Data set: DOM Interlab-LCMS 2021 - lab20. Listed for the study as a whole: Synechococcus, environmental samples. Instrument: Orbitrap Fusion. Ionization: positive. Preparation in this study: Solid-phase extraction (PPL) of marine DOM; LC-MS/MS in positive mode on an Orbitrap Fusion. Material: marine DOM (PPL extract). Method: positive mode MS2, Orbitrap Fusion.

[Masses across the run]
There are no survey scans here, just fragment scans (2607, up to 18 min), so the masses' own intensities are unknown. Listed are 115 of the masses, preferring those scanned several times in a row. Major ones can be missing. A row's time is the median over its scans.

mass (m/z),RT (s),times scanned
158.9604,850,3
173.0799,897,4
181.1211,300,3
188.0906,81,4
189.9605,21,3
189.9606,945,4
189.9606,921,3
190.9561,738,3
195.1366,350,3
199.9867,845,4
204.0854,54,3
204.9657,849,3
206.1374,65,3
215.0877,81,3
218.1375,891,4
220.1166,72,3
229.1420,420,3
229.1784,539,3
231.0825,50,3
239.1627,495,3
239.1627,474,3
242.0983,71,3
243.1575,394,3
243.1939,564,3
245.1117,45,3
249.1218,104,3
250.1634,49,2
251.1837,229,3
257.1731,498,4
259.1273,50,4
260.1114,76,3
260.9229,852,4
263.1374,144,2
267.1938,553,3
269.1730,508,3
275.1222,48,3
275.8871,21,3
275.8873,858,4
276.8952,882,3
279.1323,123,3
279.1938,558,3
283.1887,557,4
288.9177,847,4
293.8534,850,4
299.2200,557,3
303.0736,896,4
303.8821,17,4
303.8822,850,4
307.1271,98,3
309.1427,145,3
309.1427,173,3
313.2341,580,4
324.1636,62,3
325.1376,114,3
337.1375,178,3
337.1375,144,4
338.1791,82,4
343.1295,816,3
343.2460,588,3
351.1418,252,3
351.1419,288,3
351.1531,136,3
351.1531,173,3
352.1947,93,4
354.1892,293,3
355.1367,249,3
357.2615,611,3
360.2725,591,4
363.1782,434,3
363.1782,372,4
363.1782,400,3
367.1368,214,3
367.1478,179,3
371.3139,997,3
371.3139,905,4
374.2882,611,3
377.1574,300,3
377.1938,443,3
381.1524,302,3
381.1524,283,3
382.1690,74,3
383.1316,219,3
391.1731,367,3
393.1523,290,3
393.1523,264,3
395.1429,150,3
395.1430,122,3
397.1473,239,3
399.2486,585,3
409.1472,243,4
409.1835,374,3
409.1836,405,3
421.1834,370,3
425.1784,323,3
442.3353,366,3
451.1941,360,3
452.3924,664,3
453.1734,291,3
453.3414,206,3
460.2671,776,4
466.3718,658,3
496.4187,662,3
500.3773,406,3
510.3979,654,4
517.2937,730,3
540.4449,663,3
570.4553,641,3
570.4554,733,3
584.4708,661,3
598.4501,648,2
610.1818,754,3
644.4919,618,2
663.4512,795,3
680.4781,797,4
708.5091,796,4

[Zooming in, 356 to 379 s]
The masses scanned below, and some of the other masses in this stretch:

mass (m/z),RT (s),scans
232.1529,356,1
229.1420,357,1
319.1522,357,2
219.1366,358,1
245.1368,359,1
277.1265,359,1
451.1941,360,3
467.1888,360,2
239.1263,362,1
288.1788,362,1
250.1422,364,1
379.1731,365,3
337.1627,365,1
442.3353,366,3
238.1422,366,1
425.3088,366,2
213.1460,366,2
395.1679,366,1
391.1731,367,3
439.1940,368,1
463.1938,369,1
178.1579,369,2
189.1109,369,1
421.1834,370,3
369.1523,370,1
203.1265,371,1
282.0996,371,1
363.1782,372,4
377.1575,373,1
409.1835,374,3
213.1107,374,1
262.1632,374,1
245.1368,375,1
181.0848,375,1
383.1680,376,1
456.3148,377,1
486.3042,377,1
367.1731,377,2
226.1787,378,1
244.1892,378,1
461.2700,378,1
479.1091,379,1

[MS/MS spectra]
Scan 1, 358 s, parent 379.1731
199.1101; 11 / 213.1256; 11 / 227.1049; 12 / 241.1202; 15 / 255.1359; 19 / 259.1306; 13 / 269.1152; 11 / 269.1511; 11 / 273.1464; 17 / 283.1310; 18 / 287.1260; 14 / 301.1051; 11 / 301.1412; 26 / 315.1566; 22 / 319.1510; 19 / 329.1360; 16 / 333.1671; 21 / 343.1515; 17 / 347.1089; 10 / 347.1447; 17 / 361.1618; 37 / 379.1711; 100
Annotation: Fragment formulas: 361.1618 C20H25O6+, 333.1671 C19H25O5+, 319.1510 C18H23O5+, 315.1566 C19H23O4+, 301.1412 C18H21O4+, 255.1359 C17H19O2+. The ion is C20H27O7+.

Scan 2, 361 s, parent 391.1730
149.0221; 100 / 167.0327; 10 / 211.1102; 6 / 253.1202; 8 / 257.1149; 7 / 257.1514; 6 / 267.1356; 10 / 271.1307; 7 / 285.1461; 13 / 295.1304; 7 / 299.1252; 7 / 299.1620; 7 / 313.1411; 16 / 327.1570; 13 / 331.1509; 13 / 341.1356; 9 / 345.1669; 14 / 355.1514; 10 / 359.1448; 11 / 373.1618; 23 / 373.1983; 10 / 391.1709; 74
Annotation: Fragment formulas: 373.1618 C21H25O6+, 345.1669 C20H25O5+, 313.1411 C19H21O4+, 149.0221 C8H5O3+. The ion is C21H27O7+.

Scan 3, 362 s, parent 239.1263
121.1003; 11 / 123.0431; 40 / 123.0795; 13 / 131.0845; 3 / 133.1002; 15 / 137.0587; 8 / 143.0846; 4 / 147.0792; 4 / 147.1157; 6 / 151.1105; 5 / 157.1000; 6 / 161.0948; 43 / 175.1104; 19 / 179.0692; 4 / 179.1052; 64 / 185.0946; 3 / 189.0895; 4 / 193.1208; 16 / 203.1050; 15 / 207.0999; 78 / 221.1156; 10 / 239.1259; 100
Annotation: Fragment formulas: 207.0999 C12H15O3+, 179.1052 C11H15O2+, 161.0948 C11H13O+, 123.0431 C7H7O2+. The ion is C13H19O4+.

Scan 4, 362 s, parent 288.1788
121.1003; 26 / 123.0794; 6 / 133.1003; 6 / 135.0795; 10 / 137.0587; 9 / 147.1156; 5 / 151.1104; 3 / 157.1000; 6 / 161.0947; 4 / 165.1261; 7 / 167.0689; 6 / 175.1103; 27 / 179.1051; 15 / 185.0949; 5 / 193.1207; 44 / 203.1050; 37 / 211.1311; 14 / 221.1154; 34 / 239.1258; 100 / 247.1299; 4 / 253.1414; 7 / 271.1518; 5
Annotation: Assigned ions: 239.1258 C13H19O4+, 221.1154 C13H17O3+, 203.1050 C13H15O2+, 193.1207 C12H17O2+, 175.1103 C12H15O+, 121.1003 C9H13+. The ion is C14H26NO5+.

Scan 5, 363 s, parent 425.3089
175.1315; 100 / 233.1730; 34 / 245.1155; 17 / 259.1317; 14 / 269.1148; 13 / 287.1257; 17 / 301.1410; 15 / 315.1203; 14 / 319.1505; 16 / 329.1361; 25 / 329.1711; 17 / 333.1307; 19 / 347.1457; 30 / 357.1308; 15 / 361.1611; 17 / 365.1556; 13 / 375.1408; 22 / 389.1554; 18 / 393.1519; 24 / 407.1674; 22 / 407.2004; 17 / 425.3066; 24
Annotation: Assigned ions: 233.1730 C12H25O4+, 175.1315 C9H19O3+. Likely PPG (7), CC(O)COC(C)COC(C)COC(C)COC(C)COC(C)COC(C)CO (C21H44O8, [M+H]+). Much of the strong signal is not assigned to this ion.

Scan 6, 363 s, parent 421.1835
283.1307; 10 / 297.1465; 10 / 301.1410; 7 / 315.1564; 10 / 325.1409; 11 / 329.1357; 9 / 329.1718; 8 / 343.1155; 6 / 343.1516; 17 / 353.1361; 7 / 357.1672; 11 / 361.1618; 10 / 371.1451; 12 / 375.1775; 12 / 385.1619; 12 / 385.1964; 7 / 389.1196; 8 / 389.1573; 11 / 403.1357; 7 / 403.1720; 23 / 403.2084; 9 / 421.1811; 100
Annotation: Assigned product ions: 403.1720 C22H27O7+, 343.1516 C20H23O5+. The ion is C22H29O8+.

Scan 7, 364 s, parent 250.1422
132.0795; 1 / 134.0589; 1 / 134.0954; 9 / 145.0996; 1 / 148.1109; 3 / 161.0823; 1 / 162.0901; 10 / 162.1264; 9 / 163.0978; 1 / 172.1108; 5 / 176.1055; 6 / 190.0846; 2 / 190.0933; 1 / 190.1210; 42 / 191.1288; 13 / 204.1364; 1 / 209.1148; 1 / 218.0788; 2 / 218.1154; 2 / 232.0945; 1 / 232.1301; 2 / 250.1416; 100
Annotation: The ion is C14H20NO3+.

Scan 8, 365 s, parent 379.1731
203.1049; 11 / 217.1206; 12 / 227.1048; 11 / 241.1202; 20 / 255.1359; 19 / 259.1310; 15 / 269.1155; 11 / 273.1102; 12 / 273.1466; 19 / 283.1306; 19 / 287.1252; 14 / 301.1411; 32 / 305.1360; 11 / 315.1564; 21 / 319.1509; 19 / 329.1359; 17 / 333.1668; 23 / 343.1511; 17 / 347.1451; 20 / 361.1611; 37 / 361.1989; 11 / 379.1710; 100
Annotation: Assigned ions: 361.1611 C20H25O6+, 333.1668 C19H25O5+, 301.1411 C18H21O4+. The ion is C20H27O7+.

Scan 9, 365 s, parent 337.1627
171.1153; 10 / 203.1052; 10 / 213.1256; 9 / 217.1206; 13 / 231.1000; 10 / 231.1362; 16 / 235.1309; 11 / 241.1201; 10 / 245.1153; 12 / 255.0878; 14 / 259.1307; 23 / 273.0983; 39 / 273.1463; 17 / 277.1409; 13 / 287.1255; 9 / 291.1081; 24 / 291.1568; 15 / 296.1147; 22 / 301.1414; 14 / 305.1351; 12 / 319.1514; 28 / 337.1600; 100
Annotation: Neutral losses: H2O to 319.1514, 2 H2O to 301.1414, CH2O2 to 291.1568, CH2O2 + H2O to 273.1463. The ion is C18H25O6+. Another ion of the same compound would help confirm this.

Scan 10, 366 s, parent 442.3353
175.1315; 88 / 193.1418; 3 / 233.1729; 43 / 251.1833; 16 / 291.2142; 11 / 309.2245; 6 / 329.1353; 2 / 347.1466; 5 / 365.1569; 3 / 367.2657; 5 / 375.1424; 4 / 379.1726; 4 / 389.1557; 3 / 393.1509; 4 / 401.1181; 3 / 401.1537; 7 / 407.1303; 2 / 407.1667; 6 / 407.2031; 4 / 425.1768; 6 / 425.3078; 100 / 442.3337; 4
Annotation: Elutes with scan 5, and the two masses fit one molecule, C21H44O8, as [M+H]+ there and [M+NH4]+ here. The ion is then C21H48NO8+.

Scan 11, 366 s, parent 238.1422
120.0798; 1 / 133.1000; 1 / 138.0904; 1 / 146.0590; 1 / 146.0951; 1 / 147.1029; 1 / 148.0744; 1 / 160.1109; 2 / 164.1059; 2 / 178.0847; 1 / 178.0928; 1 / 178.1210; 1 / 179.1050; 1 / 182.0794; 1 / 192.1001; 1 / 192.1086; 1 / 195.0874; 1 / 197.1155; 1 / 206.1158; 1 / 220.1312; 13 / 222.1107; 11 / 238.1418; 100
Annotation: Peaks explained: 222.1107 C12H16NO3+, 220.1312 C13H18NO2+, 178.0847 C10H12NO2+, 164.1059 C10H14NO+, 160.1109 C11H14N+, 146.0951 C10H12N+. C13H20NO3+; most likely C13H19NO3 as [M+H]+. No structure assigned.

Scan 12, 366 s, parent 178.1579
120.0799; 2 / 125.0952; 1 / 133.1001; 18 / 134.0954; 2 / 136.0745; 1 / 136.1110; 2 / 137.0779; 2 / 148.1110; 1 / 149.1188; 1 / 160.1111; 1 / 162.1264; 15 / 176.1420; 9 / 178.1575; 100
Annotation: Assigned product ions: 162.1264 C11H16N+, 133.1001 C10H13+. C12H20N+; most likely C12H19N as [M+H]+. No structure assigned.
Candidates for C12H19N [M+H]+, with the chance of each:
2,6-Diisopropylaniline, CC(C)c1cccc(C(C)C)c1N (0.31)
something else (0.69)

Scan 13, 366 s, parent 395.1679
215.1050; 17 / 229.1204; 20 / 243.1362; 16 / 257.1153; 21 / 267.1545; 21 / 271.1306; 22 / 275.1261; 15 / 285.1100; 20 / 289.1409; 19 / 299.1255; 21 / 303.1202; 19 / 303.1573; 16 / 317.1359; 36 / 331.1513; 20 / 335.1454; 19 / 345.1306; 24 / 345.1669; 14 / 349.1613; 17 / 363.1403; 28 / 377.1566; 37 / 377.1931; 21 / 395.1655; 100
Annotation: Peaks explained: 377.1566 C20H25O7+, 363.1403 C19H23O7+, 345.1306 C19H21O6+, 317.1359 C18H21O5+. C20H27O8+; most likely C20H26O8 as [M+H]+. No structure assigned.

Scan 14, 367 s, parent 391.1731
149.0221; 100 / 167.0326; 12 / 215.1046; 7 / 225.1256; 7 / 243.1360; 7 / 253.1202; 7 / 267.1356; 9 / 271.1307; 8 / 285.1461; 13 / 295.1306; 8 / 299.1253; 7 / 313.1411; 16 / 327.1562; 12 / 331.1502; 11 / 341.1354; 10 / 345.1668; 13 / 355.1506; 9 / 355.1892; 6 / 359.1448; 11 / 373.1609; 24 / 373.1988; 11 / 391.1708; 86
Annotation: Peaks explained: 373.1609 C21H25O6+, 149.0221 C8H5O3+. The ion is C21H27O7+.

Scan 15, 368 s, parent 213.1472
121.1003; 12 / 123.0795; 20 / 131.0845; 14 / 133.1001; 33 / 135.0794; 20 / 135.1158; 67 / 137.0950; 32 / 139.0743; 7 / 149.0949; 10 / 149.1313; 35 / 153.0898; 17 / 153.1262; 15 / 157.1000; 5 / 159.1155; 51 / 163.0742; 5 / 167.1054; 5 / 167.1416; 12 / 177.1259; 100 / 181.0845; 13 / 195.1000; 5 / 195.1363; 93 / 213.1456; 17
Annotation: Assigned ions: 195.1363 C12H19O2+, 177.1259 C12H17O+, 159.1155 C12H15+, 135.1158 C10H15+. The ion is C12H21O3+.

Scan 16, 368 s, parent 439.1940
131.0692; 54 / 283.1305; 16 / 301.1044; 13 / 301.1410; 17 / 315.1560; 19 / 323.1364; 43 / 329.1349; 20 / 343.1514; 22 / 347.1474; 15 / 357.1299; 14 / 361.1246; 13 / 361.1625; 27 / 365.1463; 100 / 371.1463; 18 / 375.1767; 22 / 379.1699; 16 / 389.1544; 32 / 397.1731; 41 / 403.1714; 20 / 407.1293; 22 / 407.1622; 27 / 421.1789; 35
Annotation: Neutral losses: 2 H2O to 403.1714, CH2O2 + H2O to 375.1767. Small ions: 131.0692 C6H11O3+. No confident formula. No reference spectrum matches.

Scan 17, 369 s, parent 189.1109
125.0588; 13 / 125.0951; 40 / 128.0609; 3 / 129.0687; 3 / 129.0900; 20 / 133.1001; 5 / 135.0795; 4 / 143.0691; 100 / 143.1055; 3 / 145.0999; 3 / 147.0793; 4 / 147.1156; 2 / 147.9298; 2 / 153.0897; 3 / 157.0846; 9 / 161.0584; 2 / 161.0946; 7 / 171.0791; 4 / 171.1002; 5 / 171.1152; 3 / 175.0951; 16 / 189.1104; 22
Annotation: Assigned product ions: 175.0951 C8H15O4+, 157.0846 C8H13O3+, 143.0691 C7H11O3+, 129.0900 C7H13O2+, 125.0951 C8H13O+, 125.0588 C7H9O2+. C9H17O4+; most likely C9H16O4 as [M+H]+. No structure assigned.

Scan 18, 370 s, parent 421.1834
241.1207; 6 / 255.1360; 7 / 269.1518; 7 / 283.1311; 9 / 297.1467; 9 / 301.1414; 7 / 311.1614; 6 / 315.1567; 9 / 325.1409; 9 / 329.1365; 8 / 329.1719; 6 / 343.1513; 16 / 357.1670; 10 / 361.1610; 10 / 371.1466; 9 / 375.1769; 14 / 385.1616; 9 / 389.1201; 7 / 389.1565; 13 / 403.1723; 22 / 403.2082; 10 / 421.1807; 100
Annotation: Fragment formulas: 403.1723 C22H27O7+, 343.1513 C20H23O5+. The ion is C22H29O8+.

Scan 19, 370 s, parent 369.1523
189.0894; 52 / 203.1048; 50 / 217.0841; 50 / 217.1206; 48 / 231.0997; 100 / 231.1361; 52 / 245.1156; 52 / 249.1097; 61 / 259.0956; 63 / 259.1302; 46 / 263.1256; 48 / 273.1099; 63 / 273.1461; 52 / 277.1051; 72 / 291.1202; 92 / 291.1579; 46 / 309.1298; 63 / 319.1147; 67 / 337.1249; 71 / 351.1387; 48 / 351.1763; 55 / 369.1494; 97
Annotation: Fragments: 337.1249 C17H21O7+, 319.1147 C17H19O6+, 291.1202 C16H19O5+, 277.1051 C15H17O5+, 273.1099 C16H17O4+, 231.0997 C14H15O3+. C18H25O8+; most likely C18H24O8 as [M+H]+. No structure assigned.

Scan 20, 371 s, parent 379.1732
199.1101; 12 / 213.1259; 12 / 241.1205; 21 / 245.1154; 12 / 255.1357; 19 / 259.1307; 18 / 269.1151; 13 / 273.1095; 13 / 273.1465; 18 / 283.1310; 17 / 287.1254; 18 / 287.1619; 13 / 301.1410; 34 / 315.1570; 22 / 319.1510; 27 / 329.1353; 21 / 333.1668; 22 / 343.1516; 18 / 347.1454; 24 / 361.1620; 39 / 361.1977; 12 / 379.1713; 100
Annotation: Fragment formulas: 361.1620 C20H25O6+, 301.1410 C18H21O4+. The ion is C20H27O7+.

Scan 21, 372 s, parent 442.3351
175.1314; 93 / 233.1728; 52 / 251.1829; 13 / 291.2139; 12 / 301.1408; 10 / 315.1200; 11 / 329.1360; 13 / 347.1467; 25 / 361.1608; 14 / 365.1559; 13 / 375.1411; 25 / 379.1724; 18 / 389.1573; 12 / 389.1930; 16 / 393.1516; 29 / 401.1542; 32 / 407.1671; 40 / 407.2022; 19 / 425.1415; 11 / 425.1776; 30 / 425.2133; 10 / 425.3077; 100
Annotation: Comes out with scan 5, and the two masses fit one molecule, C21H44O8, as [M+H]+ there and [M+NH4]+ here. Going by this scan only: Neutral losses: NH3 to 425.3077. No confident formula. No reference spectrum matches.

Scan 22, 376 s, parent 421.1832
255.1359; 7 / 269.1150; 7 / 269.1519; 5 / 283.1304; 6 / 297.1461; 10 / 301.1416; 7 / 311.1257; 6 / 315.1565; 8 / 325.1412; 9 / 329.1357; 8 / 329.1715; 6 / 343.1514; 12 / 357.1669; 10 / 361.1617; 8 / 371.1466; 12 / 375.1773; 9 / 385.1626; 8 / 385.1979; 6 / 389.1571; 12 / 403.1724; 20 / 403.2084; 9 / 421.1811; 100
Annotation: Assigned ions: 403.1724 C22H27O7+, 389.1571 C21H25O7+, 371.1466 C21H23O6+, 343.1514 C20H23O5+. C22H29O8+; most likely C22H28O8 as [M+H]+. No structure assigned.

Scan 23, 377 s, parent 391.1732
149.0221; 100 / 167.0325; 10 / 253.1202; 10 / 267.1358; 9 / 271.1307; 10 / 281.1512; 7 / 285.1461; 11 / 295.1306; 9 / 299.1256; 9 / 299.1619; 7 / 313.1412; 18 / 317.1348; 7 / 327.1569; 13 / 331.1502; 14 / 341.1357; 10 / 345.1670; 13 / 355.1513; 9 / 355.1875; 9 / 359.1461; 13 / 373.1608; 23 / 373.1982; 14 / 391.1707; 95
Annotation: Fragments: 373.1608 C21H25O6+, 359.1461 C20H23O6+, 313.1412 C19H21O4+, 149.0221 C8H5O3+. The ion is C21H27O7+.

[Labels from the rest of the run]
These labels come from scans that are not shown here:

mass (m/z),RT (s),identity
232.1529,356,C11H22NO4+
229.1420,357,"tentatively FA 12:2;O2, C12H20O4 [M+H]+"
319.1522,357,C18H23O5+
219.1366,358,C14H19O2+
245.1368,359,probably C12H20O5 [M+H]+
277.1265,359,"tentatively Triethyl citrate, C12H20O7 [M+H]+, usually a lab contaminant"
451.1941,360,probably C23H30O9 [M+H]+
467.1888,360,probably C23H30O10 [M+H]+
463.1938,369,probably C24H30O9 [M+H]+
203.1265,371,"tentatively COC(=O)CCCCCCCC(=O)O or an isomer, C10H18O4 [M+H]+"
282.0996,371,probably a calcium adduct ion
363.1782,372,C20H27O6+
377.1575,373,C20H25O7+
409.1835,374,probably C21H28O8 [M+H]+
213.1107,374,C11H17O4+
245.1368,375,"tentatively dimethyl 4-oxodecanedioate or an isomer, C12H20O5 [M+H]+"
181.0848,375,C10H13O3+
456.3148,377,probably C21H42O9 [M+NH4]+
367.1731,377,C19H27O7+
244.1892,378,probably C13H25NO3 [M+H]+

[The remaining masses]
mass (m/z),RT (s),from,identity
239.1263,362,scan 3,C13H19O4+
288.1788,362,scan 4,C14H26NO5+
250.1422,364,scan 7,C14H20NO3+
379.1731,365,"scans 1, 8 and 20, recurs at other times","C20H27O7+ (perhaps background, or a peak's tail)"
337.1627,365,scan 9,probably C18H25O6+
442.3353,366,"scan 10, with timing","probably [M+NH4]+ of the molecule that gives 425.3088 (likely PPG (7)), usually a lab contaminant"
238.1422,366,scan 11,probably C13H19NO3 [M+H]+
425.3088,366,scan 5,"likely PPG (7), C21H44O8 [M+H]+ (the spectrum may be mixed), usually a lab contaminant"
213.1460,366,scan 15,C12H21O3+
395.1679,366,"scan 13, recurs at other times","probably C20H26O8 [M+H]+ (perhaps background, or a peak's tail)"
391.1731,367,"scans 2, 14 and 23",C21H27O7+
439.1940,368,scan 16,not assigned
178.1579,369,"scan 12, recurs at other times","probably C12H19N [M+H]+ (perhaps background, or a peak's tail)"
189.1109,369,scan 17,probably C9H16O4 [M+H]+
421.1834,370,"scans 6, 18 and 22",probably C22H28O8 [M+H]+
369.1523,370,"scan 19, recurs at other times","probably C18H24O8 [M+H]+ (perhaps background, or a peak's tail)"
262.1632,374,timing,probably [M+NH4]+ of the molecule that gives 245.1368 (tentatively dimethyl 4-oxodecanedioate or an isomer)
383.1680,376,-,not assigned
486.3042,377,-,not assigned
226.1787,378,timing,probably [M+H-H2O]+ of the molecule that gives 244.1892 (C13H25NO3)
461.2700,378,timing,probably [M+Na]+ of the molecule that gives 456.3148 (C21H42O9)
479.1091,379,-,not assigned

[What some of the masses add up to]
- At 366 s, 2 masses probably come from one molecule, likely PPG (7) (C21H44O8), usually a lab contaminant: 425.3088 [M+H]+ and 442.3353 [M+NH4]+.
- At 375 s, 2 masses probably come from one molecule, tentatively dimethyl 4-oxodecanedioate or an isomer (C12H20O5): 245.1368 [M+H]+ and 262.1632 [M+NH4]+.
- At 377 s, 2 masses probably come from one molecule, C21H42O9: 456.3148 [M+NH4]+ and 461.2700 [M+Na]+.
- At 378 s, 2 masses probably come from one molecule, C13H25NO3: 244.1892 [M+H]+ and 226.1787 [M+H-H2O]+.